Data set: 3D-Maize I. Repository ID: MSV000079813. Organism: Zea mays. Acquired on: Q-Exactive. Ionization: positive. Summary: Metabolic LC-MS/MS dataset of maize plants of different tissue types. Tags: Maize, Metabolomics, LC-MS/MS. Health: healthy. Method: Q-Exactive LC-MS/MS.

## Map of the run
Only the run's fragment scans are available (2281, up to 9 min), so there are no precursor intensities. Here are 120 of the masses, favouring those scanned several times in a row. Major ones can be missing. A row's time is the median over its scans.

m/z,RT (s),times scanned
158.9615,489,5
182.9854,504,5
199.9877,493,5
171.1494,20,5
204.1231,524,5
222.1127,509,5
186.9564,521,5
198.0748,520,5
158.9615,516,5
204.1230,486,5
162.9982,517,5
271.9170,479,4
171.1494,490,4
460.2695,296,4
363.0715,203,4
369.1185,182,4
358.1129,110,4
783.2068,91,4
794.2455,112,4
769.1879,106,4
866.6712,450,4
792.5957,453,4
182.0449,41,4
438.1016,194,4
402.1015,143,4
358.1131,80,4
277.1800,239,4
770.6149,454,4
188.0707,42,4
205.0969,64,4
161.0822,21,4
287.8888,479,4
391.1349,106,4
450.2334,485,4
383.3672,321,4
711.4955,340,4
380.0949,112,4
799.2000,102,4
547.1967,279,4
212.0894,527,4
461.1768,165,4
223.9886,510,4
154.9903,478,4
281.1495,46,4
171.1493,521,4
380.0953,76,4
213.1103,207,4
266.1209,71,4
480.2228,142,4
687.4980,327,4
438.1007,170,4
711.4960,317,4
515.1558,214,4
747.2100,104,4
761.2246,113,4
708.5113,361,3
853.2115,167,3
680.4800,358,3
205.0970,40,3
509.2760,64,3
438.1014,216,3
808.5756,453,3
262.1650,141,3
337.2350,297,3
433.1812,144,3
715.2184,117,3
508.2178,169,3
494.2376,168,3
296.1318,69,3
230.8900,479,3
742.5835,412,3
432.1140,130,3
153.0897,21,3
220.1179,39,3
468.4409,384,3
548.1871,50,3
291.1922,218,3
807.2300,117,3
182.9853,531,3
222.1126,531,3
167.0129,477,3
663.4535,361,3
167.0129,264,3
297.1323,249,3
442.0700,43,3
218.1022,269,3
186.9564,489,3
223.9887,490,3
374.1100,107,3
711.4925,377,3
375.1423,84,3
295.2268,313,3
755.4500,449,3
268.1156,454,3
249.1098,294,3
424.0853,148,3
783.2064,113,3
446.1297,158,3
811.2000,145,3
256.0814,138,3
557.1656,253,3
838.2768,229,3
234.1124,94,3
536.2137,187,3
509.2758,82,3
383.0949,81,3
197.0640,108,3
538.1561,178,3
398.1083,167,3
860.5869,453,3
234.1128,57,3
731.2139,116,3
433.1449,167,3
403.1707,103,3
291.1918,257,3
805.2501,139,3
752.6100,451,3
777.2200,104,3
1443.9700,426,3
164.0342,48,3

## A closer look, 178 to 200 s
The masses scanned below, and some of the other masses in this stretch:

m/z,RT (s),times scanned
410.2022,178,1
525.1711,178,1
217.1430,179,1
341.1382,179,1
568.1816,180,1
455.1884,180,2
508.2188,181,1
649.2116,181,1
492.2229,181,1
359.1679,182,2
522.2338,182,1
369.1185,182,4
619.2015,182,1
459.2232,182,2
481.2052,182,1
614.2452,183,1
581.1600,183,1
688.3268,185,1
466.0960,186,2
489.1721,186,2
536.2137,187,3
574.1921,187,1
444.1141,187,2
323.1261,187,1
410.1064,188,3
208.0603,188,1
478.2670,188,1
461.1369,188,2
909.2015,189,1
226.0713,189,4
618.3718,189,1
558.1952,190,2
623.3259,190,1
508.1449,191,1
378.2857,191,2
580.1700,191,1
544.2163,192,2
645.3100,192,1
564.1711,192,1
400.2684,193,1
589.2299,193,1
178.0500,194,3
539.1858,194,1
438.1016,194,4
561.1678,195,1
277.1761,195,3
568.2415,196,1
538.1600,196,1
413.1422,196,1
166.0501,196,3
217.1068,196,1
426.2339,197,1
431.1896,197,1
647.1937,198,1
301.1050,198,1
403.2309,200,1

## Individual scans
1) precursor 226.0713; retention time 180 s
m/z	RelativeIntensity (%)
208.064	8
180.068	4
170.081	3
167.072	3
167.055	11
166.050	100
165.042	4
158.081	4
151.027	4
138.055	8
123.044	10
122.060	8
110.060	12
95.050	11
[M+H]+ of C10H11NO5; best candidate, uncertain: HDMBOA, COc1ccc2c(c1)OC(O)C(=O)N2OC. Estimated probability 0.65.
Candidates for C10H11NO5 [M+H]+, with the chance of each: 65% HDMBOA, COc1ccc2c(c1)OC(O)C(=O)N2OC; 4% 4-hydroxy-2,7-dimethoxy-1,4-benzoxazin-3-one, COc1ccc2c(c1)OC(OC)C(=O)N2O; 3% COC(=O)C(=O)Nc1cc(OC)ccc1O (in silico); 28% something else
Assigned peaks: 166.050 C8H8NO3+ (loss of C2H4O2); 138.055 C7H8NO2+ (loss of C3H4O3); 123.044 C7H7O2+; 122.060 C7H8NO+; 110.060 C6H8NO+; 95.050 C6H7O+

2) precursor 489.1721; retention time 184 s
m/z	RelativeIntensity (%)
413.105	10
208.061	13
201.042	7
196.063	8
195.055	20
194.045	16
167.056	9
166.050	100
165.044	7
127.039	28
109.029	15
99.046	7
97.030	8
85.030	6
Ion C20H29N2O12+, likely [M+NH4]+ of C20H25NO12; structure open. Estimated probability 0.93.
Assigned peaks: 208.061 C10H10NO4+; 195.055 C12H7N2O+; 194.045 C9H8NO4+; 166.050 C8H8NO3+; 127.039 C6H7O3+; 109.029 C6H5O2+

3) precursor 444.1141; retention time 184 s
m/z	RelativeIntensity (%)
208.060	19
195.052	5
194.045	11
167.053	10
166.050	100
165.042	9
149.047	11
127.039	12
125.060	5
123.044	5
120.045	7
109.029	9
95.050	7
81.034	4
Best ion formula, uncertain: C18H22NO12+. Estimated probability 0.51.
Assigned peaks: 208.060 C10H10NO4+; 194.045 C9H8NO4+; 166.050 C8H8NO3+; 149.047 C8H7NO2+•; 127.039 C6H7O3+; 125.060 C7H9O2+; 123.044 C7H7O2+; 120.045 C7H6NO+; 109.029 C6H5O2+; 95.050 C6H7O+

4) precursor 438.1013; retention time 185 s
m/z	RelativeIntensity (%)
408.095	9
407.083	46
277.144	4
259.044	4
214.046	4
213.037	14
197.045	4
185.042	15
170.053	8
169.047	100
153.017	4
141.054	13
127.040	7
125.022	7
Ion C17H21NNaO11+, likely [M+Na]+ of C17H21NO11; structure open. This ion alone may not settle the call. Estimated probability 0.87.
Assigned peaks: 407.083 C16H18NNaO10+•; 259.044 C8H12NaO8+; 213.037 C7H10NaO6+; 197.045 C9H9O5+; 185.042 C6H10NaO5+; 169.047 C6H10NaO4+; 141.054 C7H9O3+

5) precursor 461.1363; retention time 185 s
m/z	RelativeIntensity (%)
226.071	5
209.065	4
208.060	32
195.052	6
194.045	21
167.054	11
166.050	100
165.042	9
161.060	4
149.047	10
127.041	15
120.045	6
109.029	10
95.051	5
Reads as metal adduct ion. Estimated probability 0.53.

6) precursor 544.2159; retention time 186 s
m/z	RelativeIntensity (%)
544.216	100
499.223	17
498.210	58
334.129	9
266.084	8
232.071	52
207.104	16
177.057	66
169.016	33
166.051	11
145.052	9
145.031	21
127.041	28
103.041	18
Ion formula C26H35NNaO10+; adduct and structure open. This ion alone may not settle the call. Estimated probability 0.95.
Assigned peaks: 544.216 precursor; 498.210 C25H33NNaO8+ (loss of CH2O2); 334.129 C17H20NO6+; 232.071 C11H13NaO4+•; 207.104 C15H13N+•; 177.057 C13H7N+•; 166.051 C8H8NO3+

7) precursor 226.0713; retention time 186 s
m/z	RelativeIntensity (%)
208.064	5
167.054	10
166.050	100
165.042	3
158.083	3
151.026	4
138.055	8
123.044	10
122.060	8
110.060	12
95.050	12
[M+H]+ of C10H11NO5; best candidate, uncertain: HDMBOA, COc1ccc2c(c1)OC(O)C(=O)N2OC. Estimated probability 0.66.
Candidates for C10H11NO5 [M+H]+, with the chance of each: 66% HDMBOA, COc1ccc2c(c1)OC(O)C(=O)N2OC; 4% 4-hydroxy-2,7-dimethoxy-1,4-benzoxazin-3-one, COc1ccc2c(c1)OC(OC)C(=O)N2O; 3% COC(=O)C(=O)Nc1cc(OC)ccc1O (in silico); 27% something else
Assigned peaks: 166.050 C8H8NO3+ (loss of C2H4O2); 138.055 C7H8NO2+ (loss of C3H4O3); 123.044 C7H7O2+; 122.060 C7H8NO+; 110.060 C6H8NO+; 95.050 C6H7O+

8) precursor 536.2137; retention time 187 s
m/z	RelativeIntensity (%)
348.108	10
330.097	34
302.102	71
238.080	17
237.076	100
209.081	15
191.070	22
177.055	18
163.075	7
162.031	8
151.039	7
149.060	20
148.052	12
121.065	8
Formula candidates: C26H34NO11+ 0.73. Assuming C26H34NO11+: peaks explained: 348.108 C17H18NO7+, 330.097 C17H16NO6+, 302.102 C16H16NO5+, 237.076 C12H13O5+, 209.081 C11H13O4+, 191.070 C11H11O3+, 177.055 C10H9O3+, 163.075 C10H11O2+, 151.039 C8H7O3+, 149.060 C9H9O2+, 121.065 C8H9O+.

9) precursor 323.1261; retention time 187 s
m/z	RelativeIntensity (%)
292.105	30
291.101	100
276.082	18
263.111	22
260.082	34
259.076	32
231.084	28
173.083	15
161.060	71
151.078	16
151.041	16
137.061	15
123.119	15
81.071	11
Losses from the precursor: CH4O to 291.101. Small ions: 81.071 C6H9+.

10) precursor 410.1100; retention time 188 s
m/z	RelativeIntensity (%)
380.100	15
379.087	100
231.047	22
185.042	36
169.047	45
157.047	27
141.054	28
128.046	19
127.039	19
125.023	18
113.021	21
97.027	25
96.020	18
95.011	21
Losses from the precursor: CH2O to 380.100. Small ions: 96.020 C3H2N3O+.

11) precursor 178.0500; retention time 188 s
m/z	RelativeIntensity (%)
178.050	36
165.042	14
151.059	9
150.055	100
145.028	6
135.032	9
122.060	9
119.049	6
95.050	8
Ion formula C9H8NO3+; adduct and structure open. May be an in-source fragment. Estimated probability 1.00.
Assigned peaks: 178.050 precursor; 165.042 C8H7NO3+•; 150.055 C8H8NO2+ (loss of CO); 122.060 C7H8NO+ (loss of C2O2); 119.049 C8H7O+ (loss of CHNO2); 95.050 C6H7O+ (loss of C3HNO2)

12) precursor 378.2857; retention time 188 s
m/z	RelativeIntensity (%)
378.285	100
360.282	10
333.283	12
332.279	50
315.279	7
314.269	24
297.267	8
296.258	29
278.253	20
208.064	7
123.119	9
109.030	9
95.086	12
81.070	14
Formula candidates: C19H40NO6+ 0.80. If right, neutral C19H39NO6, [M+H]+. Assuming C19H40NO6+: fragments: 332.279 C18H38NO4+, 314.269 C18H36NO3+, 296.258 C18H34NO2+, 95.086 C7H11+, 81.070 C6H9+.

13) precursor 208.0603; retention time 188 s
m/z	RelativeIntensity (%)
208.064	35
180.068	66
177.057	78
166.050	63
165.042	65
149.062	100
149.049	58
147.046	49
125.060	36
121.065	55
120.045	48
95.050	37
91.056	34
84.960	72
Ion formula C10H10NO4+; adduct and structure open. This ion alone may not settle the call.

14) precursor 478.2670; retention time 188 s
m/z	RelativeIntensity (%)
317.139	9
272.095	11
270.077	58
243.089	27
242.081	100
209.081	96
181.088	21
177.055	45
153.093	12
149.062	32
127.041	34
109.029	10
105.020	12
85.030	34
Best ion formula, uncertain: C22H40NO10+. This scan alone may not settle the call. Estimated probability 0.67.
Assigned peaks: 243.089 C14H13NO3+•; 242.081 C14H12NO3+; 209.081 C11H13O4+; 181.088 C13H11N+•; 177.055 C10H9O3+; 109.029 C6H5O2+

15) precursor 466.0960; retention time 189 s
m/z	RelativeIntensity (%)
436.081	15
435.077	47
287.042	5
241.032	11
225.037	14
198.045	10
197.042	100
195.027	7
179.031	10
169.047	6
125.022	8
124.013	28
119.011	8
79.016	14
Formula candidates: C18H21NNaO12+ 0.16.

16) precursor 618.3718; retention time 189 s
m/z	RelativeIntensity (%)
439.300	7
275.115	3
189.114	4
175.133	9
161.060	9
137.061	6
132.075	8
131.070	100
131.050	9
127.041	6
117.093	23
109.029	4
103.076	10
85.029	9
Small ions: 103.076 C5H11O2+, 85.029 C4H5O2+.

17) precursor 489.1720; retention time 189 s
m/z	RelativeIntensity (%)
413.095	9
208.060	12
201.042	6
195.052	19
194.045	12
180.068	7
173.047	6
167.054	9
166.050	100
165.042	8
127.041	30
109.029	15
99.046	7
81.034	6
Ion C20H29N2O12+, likely [M+NH4]+ of C20H25NO12; structure open. Estimated probability 0.94.
Assigned peaks: 208.060 C10H10NO4+; 195.052 C9H9NO4+•; 194.045 C9H8NO4+; 166.050 C8H8NO3+; 109.029 C6H5O2+; 81.034 C5H5O+

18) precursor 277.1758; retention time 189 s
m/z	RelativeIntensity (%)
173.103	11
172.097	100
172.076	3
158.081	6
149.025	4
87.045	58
Best ion formula, uncertain: C12H25N2O5+. Estimated probability 0.90.
Assigned peaks: 172.097 C8H14NO3+; 158.081 C7H12NO3+; 87.045 C4H7O2+

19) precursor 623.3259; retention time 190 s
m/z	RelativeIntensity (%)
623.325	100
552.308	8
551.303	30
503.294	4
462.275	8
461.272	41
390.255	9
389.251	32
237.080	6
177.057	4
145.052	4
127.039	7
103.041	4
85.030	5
Small ions: 127.039 C6H7O3+.

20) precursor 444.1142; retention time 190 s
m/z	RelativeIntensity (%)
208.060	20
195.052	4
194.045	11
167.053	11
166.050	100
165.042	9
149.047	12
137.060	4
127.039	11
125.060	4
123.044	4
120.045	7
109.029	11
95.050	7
Best ion formula, uncertain: C18H22NO12+. Estimated probability 0.51.
Assigned peaks: 208.060 C10H10NO4+; 194.045 C9H8NO4+; 166.050 C8H8NO3+; 149.047 C8H7NO2+•; 137.060 C8H9O2+; 127.039 C6H7O3+; 125.060 C7H9O2+; 123.044 C7H7O2+; 120.045 C7H6NO+; 109.029 C6H5O2+; 95.050 C6H7O+

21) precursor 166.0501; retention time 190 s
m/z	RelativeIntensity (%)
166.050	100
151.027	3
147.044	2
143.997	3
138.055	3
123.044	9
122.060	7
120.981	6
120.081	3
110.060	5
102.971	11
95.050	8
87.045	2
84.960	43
Ion formula C8H8NO3+; adduct and structure open. May be an in-source fragment.

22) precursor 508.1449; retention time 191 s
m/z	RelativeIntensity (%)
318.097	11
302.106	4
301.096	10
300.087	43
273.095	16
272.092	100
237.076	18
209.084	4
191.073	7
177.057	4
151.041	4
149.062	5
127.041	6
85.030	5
Best ion formula, uncertain: C23H26NO12+. Estimated probability 0.81.
Assigned peaks: 318.097 C16H16NO6+; 300.087 C16H14NO5+; 272.092 C15H14NO4+; 237.076 C12H13O5+

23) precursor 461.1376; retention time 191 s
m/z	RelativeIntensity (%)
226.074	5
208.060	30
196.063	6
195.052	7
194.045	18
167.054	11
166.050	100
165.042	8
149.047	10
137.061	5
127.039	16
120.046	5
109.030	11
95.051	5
Reads as metal adduct ion. Estimated probability 0.53.

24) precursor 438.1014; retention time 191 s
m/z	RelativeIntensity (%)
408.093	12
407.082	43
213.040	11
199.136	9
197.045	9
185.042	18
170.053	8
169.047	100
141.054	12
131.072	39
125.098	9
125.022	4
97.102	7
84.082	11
Ion C17H21NNaO11+, likely [M+Na]+ of C17H21NO11; structure open. This ion alone may not settle the call. Estimated probability 0.87.
Assigned peaks: 408.093 C16H19NNaO10+ (loss of CH2O); 407.082 C16H18NNaO10+•; 213.040 C9H9O6+; 197.045 C9H9O5+; 185.042 C6H10NaO5+; 169.047 C6H10NaO4+; 141.054 C7H9O3+; 97.102 C7H13+

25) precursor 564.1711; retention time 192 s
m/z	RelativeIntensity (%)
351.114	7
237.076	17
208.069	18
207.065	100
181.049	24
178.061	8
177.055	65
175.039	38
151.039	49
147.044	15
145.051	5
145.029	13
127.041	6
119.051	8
Ion formula C26H30NO13+; adduct and structure open. Estimated probability 0.93.
Assigned peaks: 237.076 C12H13O5+; 207.065 C11H11O4+; 181.049 C9H9O4+; 177.055 C10H9O3+; 175.039 C10H7O3+; 151.039 C8H7O3+; 147.044 C9H7O2+; 145.051 C6H9O4+; 145.029 C9H5O2+

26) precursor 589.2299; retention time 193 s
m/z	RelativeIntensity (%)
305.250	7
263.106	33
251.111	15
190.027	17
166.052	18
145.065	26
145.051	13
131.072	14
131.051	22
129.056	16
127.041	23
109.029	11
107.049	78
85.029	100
Small ions: 145.051 C7H5N4+, 109.029 C6H5O2+, 107.049 C7H7O+, 85.029 C4H5O2+.

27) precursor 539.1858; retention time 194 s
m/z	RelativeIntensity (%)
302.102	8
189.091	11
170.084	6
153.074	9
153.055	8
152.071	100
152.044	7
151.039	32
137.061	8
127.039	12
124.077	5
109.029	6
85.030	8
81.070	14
Small ions: 153.055 C8H9O3+, 109.029 C6H5O2+, 81.070 C6H9+.

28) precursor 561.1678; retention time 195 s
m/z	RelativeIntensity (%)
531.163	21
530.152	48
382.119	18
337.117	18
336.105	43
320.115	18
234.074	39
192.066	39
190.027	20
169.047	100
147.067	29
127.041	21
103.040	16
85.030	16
Not annotated.

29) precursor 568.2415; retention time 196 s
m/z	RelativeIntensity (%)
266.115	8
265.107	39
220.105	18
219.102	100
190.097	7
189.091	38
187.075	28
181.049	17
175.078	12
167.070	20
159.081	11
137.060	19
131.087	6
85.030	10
Best ion formula, uncertain: C27H38NO12+. This spectrum alone may not be enough to confirm it. Estimated probability 0.60.
Assigned peaks: 265.107 C14H17O5+; 219.102 C13H15O3+; 189.091 C12H13O2+; 187.075 C12H11O2+; 181.049 C9H9O4+; 167.070 C9H11O3+; 159.081 C11H11O+; 137.060 C8H9O2+

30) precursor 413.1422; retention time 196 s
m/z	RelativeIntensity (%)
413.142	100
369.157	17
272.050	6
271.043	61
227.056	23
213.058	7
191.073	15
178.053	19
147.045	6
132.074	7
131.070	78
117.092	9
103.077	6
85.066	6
Best ion formula, uncertain: C17H26NaO10+. This scan alone may not settle the call. Estimated probability 0.77.
Assigned peaks: 413.142 precursor; 271.043 C9H12NaO8+; 227.056 C10H11O6+; 147.045 C9H7O2+; 131.070 C6H11O3+; 117.092 C6H13O2+; 103.077 C5H11O2+

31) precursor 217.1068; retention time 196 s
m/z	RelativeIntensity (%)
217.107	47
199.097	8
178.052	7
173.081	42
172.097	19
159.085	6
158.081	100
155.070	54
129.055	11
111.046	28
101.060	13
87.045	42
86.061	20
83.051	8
[M+Na]+ of C9H14N4O; best candidate, uncertain: Azimexon, CC(C)(N1CC1C#N)N1CC1C(N)=O. This spectrum alone may not be enough to confirm it. Estimated probability 0.51.
Candidates for C9H14N4O [M+Na]+, with the chance of each: 51% Azimexon, CC(C)(N1CC1C#N)N1CC1C(N)=O; 49% something else
Assigned peaks: 217.107 precursor; 199.097 C9H12N4Na+ (loss of H2O); 173.081 C7H10N4Na+ (loss of C2H4O); 158.081 C8H11N2Na+•; 129.055 C7H8NNa+•; 86.061 C4H8NO+

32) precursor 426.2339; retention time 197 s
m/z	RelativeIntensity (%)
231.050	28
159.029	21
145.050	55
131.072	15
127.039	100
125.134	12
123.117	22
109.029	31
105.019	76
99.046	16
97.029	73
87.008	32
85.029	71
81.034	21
Ion C18H36NO10+, likely [M+NH4]+ of C18H32O10; structure open. Estimated probability 0.95.
Assigned peaks: 231.050 C9H11O7+; 159.029 C6H7O5+; 145.050 C6H9O4+; 127.039 C6H7O3+; 123.117 C9H15+; 109.029 C6H5O2+; 105.019 C3H5O4+; 97.029 C5H5O2+; 87.008 C3H3O3+; 85.029 C4H5O2+; 81.034 C5H5O+

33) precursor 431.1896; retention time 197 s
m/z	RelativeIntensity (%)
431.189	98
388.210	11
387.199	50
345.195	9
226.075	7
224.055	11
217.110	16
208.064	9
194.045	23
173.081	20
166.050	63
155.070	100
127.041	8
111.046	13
Appears at about the same time as scan 32, and the two masses fit one molecule, C18H32O10, as [M+NH4]+ there and [M+Na]+ here. That would make the ion C18H32NaO10+.
Assigned peaks: 431.189 precursor; 387.199 C17H32NaO8+ (loss of CO2); 173.081 C8H13O4+; 155.070 C8H11O3+

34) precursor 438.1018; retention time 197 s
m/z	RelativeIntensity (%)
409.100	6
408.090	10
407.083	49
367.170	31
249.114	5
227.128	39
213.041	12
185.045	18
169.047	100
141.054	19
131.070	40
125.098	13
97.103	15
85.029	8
Best ion formula, uncertain: C17H21NNaO11+. This ion alone may not settle the call. Estimated probability 0.60.
Assigned peaks: 408.090 C16H19NNaO10+ (loss of CH2O); 407.083 C16H18NNaO10+•; 249.114 C14H17O4+; 227.128 C12H19O4+; 213.041 C9H9O6+; 185.045 C8H9O5+; 169.047 C6H10NaO4+; 141.054 C7H9O3+; 131.070 C6H11O3+; 85.029 C4H5O2+

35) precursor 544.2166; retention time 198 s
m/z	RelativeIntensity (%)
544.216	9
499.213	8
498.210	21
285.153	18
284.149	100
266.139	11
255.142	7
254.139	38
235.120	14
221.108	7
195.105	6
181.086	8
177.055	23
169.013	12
Formula candidates: C32H34NO5S+ 0.17.

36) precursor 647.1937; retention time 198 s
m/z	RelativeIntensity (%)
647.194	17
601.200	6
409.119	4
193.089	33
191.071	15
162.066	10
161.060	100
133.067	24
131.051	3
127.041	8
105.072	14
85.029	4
Best ion formula, uncertain: C29H36NaO15+. This ion alone may not settle the call. Estimated probability 0.68.
Assigned peaks: 647.194 precursor; 191.071 C11H11O3+; 161.060 C10H9O2+

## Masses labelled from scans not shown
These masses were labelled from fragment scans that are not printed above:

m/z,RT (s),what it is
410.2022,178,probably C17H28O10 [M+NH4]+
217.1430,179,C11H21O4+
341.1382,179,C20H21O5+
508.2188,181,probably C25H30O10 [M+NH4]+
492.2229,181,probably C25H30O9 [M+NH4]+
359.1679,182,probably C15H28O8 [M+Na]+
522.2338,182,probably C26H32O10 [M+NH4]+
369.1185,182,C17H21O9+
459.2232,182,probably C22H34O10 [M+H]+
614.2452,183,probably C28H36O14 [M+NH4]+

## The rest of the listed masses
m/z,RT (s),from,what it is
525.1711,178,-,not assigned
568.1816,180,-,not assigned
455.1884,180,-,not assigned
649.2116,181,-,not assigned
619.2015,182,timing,probably [M+Na]+ of the molecule that gives 614.2452 (C28H36O14)
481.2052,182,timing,probably [M+Na]+ of the molecule that gives 459.2232 (C22H34O10)
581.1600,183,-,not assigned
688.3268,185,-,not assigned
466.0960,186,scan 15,not assigned
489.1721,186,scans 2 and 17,probably C20H25NO12 [M+NH4]+
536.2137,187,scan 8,not assigned
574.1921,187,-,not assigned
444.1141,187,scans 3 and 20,tentatively C18H22NO12+
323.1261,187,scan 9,not assigned
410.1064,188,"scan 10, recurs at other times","not assigned (perhaps background, or a peak's tail)"
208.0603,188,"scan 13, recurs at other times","probably C10H10NO4+ (perhaps background, or a peak's tail)"
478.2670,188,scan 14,tentatively C22H40NO10+
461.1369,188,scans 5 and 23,probably a metal adduct ion
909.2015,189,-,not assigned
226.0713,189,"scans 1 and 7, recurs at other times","tentatively HDMBOA, C10H11NO5 [M+H]+ (perhaps background, or a peak's tail)"
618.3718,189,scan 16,not assigned
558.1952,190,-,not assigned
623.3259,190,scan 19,not assigned
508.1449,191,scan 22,tentatively C23H26NO12+
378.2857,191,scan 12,not assigned
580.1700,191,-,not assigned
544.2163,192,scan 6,probably C26H35NNaO10+
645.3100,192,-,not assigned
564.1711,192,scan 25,C26H30NO13+
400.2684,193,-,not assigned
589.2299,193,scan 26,not assigned
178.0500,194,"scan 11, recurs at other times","C9H8NO3+ (perhaps background, or a peak's tail)"
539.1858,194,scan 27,not assigned
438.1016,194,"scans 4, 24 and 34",probably C17H21NO11 [M+Na]+
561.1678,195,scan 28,not assigned
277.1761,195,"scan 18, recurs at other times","tentatively C12H25N2O5+ (perhaps background, or a peak's tail)"
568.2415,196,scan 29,tentatively C27H38NO12+
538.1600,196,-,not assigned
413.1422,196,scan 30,tentatively C17H26NaO10+
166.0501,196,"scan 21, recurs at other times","probably C8H8NO3+ (perhaps background, or a peak's tail)"
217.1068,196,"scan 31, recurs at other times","tentatively Azimexon, C9H14N4O [M+Na]+ (perhaps background, or a peak's tail)"
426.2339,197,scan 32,probably C18H32O10 [M+NH4]+
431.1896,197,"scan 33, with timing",probably [M+Na]+ of the molecule that gives 426.2339 (C18H32O10)
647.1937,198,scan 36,tentatively C29H36NaO15+
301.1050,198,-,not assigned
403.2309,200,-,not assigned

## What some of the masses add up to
- At 182 s, 2 masses probably come from one molecule, C22H34O10: 459.2232 [M+H]+ and 481.2052 [M+Na]+.
- At 183 s, 2 masses probably come from one molecule, C28H36O14: 614.2452 [M+NH4]+ and 619.2015 [M+Na]+.
- At 197 s, 2 masses probably come from one molecule, C18H32O10: 426.2339 [M+NH4]+ and 431.1896 [M+Na]+.